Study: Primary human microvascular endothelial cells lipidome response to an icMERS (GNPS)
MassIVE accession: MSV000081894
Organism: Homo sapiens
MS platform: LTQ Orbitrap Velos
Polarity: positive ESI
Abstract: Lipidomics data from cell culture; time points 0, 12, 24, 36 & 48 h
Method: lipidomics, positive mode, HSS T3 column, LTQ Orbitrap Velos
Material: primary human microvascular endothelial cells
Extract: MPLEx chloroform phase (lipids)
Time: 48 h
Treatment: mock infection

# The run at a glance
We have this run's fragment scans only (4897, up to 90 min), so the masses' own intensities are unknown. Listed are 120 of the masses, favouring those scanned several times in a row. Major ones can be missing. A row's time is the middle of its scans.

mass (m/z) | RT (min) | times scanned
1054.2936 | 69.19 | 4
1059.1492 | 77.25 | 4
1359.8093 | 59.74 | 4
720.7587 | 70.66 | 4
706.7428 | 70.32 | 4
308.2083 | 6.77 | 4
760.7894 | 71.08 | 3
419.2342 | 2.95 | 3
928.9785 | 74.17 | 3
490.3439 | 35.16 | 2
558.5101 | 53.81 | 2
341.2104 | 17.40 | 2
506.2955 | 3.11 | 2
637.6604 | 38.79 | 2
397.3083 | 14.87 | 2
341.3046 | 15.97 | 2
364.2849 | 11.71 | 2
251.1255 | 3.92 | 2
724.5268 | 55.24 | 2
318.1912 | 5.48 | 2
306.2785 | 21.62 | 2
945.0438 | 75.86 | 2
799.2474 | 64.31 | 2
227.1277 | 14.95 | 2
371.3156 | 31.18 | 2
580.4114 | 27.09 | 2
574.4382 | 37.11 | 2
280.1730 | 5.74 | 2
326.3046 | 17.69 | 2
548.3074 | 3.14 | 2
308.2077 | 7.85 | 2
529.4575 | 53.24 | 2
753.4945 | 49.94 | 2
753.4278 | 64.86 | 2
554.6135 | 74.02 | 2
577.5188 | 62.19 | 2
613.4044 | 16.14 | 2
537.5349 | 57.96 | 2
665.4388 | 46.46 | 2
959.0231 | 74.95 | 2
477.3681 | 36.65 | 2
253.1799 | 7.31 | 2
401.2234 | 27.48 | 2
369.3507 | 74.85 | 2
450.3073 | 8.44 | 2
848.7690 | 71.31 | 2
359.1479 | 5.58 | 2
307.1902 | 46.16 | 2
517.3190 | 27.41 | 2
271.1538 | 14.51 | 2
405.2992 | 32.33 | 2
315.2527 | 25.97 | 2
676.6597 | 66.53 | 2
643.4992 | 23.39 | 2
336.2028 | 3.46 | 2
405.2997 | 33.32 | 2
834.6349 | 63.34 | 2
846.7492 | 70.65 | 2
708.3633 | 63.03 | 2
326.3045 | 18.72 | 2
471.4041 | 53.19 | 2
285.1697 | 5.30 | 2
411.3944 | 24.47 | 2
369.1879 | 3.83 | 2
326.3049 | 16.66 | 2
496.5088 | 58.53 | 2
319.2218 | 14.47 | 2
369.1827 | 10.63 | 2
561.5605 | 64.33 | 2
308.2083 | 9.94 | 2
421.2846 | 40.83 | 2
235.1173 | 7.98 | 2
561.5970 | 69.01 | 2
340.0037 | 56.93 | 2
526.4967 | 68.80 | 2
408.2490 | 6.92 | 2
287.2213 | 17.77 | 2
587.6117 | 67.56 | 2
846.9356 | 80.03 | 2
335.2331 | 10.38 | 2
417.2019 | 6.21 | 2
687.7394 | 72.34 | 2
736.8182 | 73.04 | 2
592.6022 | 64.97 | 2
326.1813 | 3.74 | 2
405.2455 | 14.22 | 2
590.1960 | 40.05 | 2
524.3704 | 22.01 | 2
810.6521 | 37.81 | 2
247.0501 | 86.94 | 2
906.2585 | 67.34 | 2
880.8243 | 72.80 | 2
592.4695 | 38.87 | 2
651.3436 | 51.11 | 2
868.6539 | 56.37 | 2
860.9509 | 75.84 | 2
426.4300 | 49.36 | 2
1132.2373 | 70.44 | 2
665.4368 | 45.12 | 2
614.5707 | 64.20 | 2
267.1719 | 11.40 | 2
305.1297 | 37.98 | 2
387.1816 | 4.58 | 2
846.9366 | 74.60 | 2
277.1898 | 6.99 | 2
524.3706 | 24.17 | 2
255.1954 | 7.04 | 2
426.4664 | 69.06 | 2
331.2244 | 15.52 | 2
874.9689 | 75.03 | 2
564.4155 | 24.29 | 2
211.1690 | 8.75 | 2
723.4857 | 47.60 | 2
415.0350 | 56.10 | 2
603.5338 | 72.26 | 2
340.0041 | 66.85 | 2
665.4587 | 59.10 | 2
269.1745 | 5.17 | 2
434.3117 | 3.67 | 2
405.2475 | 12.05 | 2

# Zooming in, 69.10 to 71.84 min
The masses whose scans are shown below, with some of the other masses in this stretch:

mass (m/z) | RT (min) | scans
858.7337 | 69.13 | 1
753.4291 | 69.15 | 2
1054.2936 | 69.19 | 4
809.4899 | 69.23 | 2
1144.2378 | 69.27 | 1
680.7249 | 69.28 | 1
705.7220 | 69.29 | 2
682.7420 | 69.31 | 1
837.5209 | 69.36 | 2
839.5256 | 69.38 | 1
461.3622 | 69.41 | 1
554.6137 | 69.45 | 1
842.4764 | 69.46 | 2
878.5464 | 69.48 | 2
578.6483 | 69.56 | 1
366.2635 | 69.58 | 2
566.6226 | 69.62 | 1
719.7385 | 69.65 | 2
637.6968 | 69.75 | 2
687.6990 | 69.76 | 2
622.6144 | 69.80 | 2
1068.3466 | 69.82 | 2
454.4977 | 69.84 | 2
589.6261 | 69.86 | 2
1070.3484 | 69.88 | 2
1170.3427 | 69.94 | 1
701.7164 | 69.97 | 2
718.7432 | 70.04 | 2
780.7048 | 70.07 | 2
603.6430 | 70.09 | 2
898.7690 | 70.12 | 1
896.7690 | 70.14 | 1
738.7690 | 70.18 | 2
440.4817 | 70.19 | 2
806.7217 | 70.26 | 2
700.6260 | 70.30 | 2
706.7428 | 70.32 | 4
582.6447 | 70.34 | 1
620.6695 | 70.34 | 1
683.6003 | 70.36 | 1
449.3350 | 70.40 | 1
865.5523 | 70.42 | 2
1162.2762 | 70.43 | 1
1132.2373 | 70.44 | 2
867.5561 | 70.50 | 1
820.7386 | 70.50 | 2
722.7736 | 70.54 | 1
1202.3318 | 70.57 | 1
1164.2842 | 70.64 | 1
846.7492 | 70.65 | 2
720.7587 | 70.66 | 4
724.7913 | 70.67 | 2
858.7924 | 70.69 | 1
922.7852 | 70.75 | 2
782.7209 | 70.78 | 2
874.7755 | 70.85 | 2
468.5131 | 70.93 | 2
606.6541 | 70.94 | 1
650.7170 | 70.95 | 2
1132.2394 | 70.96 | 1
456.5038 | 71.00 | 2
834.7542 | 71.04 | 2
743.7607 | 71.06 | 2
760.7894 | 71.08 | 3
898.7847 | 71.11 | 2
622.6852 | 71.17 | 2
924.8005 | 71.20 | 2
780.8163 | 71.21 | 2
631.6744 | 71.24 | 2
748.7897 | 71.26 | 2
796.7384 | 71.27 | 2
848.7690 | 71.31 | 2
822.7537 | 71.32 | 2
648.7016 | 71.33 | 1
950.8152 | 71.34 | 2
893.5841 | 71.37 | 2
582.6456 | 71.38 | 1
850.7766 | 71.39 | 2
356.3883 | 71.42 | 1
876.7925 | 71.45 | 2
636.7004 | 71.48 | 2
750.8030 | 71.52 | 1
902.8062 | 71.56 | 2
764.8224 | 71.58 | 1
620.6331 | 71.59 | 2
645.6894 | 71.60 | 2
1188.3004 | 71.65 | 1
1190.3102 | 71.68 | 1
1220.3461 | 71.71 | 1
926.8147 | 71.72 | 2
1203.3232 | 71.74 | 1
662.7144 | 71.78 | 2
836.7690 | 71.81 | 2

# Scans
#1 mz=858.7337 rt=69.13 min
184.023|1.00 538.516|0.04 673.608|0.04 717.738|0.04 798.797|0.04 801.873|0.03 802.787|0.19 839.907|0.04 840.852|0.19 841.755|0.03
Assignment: Best ion formula, uncertain: C50H101NO7P+. This scan alone may not settle the call.

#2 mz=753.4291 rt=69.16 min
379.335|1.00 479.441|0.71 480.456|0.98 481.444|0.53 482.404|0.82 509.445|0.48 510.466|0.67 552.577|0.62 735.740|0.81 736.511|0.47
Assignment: Best ion formula, uncertain: C36H65O16+. This scan alone may not settle the call.

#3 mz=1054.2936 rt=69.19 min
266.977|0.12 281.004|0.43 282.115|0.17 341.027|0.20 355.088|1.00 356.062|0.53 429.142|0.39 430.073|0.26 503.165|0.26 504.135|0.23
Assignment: Reads as siloxane background ion. This scan alone may not settle the call.

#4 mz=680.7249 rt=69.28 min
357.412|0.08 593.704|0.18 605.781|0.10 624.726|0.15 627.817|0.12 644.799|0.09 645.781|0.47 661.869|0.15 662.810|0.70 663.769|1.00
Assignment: Reads as inorganic or metal-containing ion.

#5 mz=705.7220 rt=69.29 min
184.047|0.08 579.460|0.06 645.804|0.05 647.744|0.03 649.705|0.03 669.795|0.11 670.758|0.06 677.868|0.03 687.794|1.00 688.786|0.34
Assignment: Best ion formula, uncertain: C46H93N2O2+. This scan alone may not settle the call. Much of the strong signal is not assigned to this ion.

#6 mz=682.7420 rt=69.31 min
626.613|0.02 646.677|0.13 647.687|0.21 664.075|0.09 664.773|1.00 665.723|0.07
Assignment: Reads as inorganic or metal-containing ion.

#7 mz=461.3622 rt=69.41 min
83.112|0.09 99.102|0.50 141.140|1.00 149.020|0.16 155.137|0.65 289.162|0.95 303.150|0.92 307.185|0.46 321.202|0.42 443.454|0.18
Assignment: Ion formula C29H49O4+; adduct and structure open. This scan alone may not settle the call. Much of the strong signal is not assigned to this ion.

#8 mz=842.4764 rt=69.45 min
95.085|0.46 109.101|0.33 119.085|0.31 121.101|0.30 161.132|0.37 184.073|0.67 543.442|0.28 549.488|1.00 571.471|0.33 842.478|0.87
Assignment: By mass alone: 161.132 C12H17+, 121.101 C9H13+, 119.085 C9H11+, 109.101 C8H13+, 95.085 C7H11+.

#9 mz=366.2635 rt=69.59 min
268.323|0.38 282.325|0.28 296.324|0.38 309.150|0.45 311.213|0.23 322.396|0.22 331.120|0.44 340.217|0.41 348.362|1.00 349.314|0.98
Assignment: Best ion formula, uncertain: C21H36NO4+. Much of the strong signal is not assigned to this ion.

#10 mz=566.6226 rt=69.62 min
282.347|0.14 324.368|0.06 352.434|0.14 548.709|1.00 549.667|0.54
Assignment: Ion formula C38H80NO+; adduct and structure open. This scan alone may not settle the call.

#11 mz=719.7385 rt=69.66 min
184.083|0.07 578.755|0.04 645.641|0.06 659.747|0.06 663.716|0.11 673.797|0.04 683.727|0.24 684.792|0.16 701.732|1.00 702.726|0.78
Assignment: Best ion formula, uncertain: C47H95N2O2+.

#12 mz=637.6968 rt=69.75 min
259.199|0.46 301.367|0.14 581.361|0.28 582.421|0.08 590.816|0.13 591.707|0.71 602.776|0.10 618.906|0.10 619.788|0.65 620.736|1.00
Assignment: Reads as inorganic or metal-containing ion.

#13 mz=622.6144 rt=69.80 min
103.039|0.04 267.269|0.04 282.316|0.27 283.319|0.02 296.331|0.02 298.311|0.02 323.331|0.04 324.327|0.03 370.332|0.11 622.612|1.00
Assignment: Best ion formula, uncertain: C40H80NO3+. This scan alone may not settle the call.

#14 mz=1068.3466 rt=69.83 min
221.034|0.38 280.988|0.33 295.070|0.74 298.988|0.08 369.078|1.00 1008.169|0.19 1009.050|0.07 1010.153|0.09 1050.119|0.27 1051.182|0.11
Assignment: Reads as siloxane background ion. This scan alone may not settle the call.

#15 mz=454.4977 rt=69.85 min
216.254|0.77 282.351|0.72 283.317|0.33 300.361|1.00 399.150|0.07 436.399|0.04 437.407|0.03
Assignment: Ion formula C30H64NO+; adduct and structure open. This scan alone may not settle the call. Much of the strong signal is not assigned to this ion.

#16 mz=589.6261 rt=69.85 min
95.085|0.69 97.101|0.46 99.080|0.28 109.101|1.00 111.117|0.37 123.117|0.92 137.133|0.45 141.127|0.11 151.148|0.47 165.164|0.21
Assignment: Best ion formula, uncertain: C41H81O+.

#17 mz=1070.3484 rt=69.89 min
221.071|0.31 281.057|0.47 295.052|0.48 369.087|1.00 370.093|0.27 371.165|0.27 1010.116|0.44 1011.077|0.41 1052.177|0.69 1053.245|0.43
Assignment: Reads as siloxane background ion. This scan alone may not settle the call.

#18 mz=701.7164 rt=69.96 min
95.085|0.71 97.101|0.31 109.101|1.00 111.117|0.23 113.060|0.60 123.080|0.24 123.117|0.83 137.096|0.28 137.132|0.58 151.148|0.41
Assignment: Best ion formula, uncertain: C48H93O2+. This scan alone may not settle the call.
Structure candidates for C48H92O2 [M+H]+, most likely first:
- triacontyl (9Z,12Z)-octadeca-9,12-dienoate, CCCCCC=CCC=CCCCCCCCC(=O)OCCCCCCCCCCCCCCCCCCCCCCCCCCCCCC (0.06)
- [(9Z,12Z)-octadeca-9,12-dienyl] triacontanoate, CCCCCC=CCC=CCCCCCCCCOC(=O)CCCCCCCCCCCCCCCCCCCCCCCCCCCCC (0.05)
- [(Z)-triacont-21-enyl] (Z)-octadec-9-enoate, CCCCCCCCC=CCCCCCCCCCCCCCCCCCCCCOC(=O)CCCCCCCC=CCCCCCCCC (0.03)
- not listed (0.86)

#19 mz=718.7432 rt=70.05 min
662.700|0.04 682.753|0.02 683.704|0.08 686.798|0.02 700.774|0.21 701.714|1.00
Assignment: Best ion formula, uncertain: C48H96NO2+.

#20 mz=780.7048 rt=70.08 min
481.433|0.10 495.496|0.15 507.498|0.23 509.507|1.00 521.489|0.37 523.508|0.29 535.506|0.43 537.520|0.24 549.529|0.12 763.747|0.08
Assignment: Ion formula C48H94NO6+; adduct and structure open. This scan alone may not settle the call.

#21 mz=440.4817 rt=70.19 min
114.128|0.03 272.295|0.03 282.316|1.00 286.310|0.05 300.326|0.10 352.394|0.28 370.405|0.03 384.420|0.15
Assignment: Assigned product ions: 384.420 C25H54NO+, 352.394 C24H50N+, 300.326 C19H42NO+, 282.316 C19H40N+. Ion formula C29H62NO+; adduct and structure open.

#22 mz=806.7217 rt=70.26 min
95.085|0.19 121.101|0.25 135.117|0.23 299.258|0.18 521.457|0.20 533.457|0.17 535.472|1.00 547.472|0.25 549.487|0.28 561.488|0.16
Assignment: triacylglycerol; TG 47:2; C50H92O6; [M+NH4]+. Sum composition; the individual chains are not resolved.

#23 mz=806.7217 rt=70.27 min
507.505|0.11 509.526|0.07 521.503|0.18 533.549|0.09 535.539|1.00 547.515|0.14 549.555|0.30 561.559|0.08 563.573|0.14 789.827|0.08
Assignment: Ion formula C50H96NO6+; adduct and structure open. This scan alone may not settle the call. Much of the strong signal is not assigned to this ion.

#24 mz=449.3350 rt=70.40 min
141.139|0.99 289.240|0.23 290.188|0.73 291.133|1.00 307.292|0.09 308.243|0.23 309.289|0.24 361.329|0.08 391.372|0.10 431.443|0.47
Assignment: By mass alone: 141.139 C8H17N2+.

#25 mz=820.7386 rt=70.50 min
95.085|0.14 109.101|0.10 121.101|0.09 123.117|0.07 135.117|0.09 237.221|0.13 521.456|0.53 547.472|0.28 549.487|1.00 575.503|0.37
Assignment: Lipid: TG 48:2 (C51H94O6, [M+NH4]+).

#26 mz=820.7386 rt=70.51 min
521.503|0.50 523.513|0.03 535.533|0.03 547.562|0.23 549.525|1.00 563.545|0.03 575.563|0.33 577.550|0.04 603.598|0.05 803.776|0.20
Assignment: Ion formula C51H98NO6+; adduct and structure open. Likely class: Glycerolipids. This scan alone may not settle the call.

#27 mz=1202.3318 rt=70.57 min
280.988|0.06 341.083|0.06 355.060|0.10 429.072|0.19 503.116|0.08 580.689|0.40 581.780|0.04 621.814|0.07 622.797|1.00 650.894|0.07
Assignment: Reads as siloxane background ion. This scan alone may not settle the call.

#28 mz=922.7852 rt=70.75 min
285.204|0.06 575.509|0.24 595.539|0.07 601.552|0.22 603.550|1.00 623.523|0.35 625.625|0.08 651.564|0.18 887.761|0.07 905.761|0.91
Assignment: Ion formula C59H104NO6+; adduct and structure open. Likely class: Glycerolipids.

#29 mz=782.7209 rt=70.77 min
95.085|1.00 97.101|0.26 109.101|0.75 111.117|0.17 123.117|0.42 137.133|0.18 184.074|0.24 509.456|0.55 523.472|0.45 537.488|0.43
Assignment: [M+NH4]+ of TG 45:0, C48H92O6 (rule-based lipid annotation).

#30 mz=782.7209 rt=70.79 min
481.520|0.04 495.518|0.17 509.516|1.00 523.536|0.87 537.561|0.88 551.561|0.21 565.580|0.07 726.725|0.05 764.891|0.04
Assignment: Ion formula C48H96NO6+; adduct and structure open. Likely class: Glycerolipids. This scan alone may not settle the call.

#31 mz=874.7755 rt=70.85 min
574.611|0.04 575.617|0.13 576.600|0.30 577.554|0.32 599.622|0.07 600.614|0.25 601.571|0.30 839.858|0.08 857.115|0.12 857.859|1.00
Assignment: Best ion formula, uncertain: C55H102NO6+. The selected precursor is its M+2 isotope peak.

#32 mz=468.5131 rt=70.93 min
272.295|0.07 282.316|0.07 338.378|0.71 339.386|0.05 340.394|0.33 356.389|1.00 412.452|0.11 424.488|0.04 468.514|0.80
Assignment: Assigned product ions: 356.389 C23H50NO+, 338.378 C23H48N+. Likely formula C31H66NO ([M]+, ion C31H66NO+).

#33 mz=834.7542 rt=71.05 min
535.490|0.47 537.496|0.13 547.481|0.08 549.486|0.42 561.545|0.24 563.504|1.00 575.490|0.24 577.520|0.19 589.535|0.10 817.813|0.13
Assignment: Assigned ions: 577.520 C37H69O4+, 563.504 C36H67O4+, 549.486 C35H65O4+. Ion formula C52H100NO6+; adduct and structure open. Likely class: Glycerolipids.

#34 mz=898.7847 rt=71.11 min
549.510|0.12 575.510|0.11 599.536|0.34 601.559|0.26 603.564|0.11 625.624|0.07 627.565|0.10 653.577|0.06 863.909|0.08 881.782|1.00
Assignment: Ion formula C57H104NO6+; adduct and structure open. Likely class: Glycerolipids.

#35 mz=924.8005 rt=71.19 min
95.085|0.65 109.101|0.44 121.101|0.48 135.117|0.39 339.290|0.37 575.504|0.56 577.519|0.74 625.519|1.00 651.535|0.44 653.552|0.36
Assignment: Assigned product ions: 625.519 C41H69O4+, 577.519 C37H69O4+. triacylglycerol; TG 56:6; C59H102O6; [M+NH4]+.

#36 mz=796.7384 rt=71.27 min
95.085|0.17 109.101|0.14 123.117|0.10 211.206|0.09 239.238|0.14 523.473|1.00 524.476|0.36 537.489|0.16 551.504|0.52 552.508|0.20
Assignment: Fragment formulas: 551.504 C35H67O4+, 537.489 C34H65O4+, 523.473 C33H63O4+, 239.238 C16H31O+, 109.101 C8H13+, 95.085 C7H11+. Lipid: TG 46:0 (C49H94O6, [M+NH4]+).

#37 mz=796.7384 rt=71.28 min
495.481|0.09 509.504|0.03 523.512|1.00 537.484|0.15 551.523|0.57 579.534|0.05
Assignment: Assigned ions: 579.534 C37H71O4+, 523.512 C34H67O3+. Best ion formula, uncertain: C49H98NO6+.

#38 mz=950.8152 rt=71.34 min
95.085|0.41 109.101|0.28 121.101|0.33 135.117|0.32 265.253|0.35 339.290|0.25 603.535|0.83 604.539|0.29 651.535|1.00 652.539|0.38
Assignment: Fragment formulas: 651.535 C43H71O4+, 603.535 C39H71O4+, 265.253 C18H33O+, 95.085 C7H11+. [M+NH4]+ of TG 58:7, C61H104O6 (rule-based lipid annotation). Only the total of carbons and double bonds is known.

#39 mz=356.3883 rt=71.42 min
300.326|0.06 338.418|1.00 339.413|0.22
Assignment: Best ion formula, uncertain: C23H50NO+. Much of the strong signal is not assigned to this ion.

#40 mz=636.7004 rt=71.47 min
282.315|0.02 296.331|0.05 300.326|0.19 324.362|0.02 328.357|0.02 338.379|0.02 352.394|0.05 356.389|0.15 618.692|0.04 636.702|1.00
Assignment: Best ion formula, uncertain: C43H90NO+.

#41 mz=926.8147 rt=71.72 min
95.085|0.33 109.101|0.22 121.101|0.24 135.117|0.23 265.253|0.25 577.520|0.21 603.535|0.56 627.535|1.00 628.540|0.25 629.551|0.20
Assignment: Fragments: 627.535 C41H71O4+, 603.535 C39H71O4+, 265.253 C18H33O+, 95.085 C7H11+. Lipid: TG 56:5 (C59H104O6, [M+NH4]+).

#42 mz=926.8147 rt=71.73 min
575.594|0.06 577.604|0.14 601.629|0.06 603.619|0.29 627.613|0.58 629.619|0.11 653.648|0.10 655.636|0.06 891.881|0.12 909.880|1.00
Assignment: Best ion formula, uncertain: C59H108NO6+. This scan alone may not settle the call. Much of the strong signal is not assigned to this ion.

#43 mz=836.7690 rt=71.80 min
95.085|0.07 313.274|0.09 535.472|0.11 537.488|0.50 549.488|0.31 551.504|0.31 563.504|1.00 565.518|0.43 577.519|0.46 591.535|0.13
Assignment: Level 3: TG 49:1 | C52H98O6 | [M+NH4]+.

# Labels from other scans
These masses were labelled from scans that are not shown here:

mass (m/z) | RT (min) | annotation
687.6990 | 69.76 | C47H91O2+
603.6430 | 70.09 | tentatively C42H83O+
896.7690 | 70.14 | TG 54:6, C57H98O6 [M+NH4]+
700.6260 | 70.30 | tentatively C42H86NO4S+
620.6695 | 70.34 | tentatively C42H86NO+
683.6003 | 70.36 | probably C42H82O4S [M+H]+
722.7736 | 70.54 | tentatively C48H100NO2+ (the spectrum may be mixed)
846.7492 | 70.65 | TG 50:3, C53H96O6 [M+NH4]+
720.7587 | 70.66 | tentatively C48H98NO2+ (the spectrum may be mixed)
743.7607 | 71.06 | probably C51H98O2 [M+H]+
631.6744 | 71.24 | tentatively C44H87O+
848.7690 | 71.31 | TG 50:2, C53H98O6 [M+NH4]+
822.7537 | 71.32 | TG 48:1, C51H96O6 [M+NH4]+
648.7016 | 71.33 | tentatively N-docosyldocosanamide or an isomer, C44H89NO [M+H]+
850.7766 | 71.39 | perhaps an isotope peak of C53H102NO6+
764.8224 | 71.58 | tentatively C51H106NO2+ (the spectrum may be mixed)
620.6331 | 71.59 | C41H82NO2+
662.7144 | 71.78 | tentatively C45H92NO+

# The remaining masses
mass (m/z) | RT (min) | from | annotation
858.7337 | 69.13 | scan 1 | tentatively C50H101NO7P+
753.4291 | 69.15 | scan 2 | tentatively C36H65O16+
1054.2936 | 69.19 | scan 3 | probably a siloxane background ion
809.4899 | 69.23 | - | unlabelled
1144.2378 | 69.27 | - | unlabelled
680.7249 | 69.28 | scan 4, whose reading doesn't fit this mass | unlabelled
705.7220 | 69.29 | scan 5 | tentatively C46H93N2O2+ (the spectrum may be mixed)
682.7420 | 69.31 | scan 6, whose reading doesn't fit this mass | unlabelled
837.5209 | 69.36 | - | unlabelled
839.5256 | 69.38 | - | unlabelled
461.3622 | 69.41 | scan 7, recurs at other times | probably C29H49O4+ (the spectrum may be mixed) (perhaps background, or a peak's tail)
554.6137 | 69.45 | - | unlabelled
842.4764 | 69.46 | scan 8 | unlabelled
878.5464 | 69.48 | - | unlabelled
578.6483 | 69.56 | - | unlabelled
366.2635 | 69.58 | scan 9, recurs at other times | tentatively C21H36NO4+ (the spectrum may be mixed) (perhaps background, or a peak's tail)
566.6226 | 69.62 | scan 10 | probably C38H80NO+
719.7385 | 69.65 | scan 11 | tentatively C47H95N2O2+
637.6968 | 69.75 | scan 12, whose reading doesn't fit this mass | unlabelled
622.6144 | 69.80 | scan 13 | tentatively C40H80NO3+
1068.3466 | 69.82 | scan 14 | probably a siloxane background ion
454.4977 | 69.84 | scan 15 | probably C30H64NO+ (the spectrum may be mixed)
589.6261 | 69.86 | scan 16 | tentatively C41H81O+
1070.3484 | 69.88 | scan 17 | probably a siloxane background ion
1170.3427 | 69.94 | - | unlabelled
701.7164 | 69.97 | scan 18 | tentatively C48H93O2+
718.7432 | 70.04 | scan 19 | tentatively C48H96NO2+
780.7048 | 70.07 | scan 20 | probably C48H94NO6+
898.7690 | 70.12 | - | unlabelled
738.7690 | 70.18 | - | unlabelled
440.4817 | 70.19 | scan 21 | C29H62NO+
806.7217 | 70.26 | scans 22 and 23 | TG 47:2, C50H92O6 [M+NH4]+
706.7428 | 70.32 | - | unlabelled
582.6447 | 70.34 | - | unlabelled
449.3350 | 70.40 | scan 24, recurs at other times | unlabelled (perhaps background, or a peak's tail)
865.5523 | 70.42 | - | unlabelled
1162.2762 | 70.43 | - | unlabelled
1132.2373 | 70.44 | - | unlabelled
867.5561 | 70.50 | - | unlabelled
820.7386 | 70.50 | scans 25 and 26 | TG 48:2, C51H94O6 [M+NH4]+
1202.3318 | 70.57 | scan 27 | probably a siloxane background ion
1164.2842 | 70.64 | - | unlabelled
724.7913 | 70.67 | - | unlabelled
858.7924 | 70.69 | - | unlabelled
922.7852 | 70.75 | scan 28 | C59H104NO6+
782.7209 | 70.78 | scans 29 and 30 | TG 45:0, C48H92O6 [M+NH4]+
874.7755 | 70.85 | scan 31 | perhaps an isotope peak of C55H102NO6+
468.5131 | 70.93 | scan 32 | probably C31H66NO [M]+
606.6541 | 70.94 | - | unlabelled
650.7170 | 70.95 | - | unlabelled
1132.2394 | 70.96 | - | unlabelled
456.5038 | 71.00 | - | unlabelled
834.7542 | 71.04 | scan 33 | C52H100NO6+
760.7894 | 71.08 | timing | probably [M+NH4]+ of the molecule that gives 743.7607 (C51H98O2)
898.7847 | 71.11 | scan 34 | C57H104NO6+
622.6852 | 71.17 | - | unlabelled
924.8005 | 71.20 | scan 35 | TG 56:6, C59H102O6 [M+NH4]+
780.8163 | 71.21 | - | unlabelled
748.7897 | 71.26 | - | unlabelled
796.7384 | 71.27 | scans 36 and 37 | TG 46:0, C49H94O6 [M+NH4]+
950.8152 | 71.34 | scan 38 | TG 58:7, C61H104O6 [M+NH4]+
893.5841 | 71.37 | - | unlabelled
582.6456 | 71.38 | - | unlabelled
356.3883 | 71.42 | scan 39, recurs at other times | tentatively C23H50NO+ (the spectrum may be mixed) (perhaps background, or a peak's tail)
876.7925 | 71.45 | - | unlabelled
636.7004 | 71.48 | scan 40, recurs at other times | tentatively C43H90NO+ (perhaps background, or a peak's tail)
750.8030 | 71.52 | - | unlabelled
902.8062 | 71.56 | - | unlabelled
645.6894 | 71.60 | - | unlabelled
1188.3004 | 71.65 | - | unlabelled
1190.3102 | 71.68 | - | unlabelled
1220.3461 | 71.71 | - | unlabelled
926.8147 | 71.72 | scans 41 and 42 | TG 56:5, C59H104O6 [M+NH4]+
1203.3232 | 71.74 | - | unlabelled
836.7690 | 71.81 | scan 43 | TG 49:1, C52H98O6 [M+NH4]+

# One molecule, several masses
- At 71.06 min, 2 masses probably come from one molecule, C51H98O2: 743.7607 [M+H]+ and 760.7894 [M+NH4]+.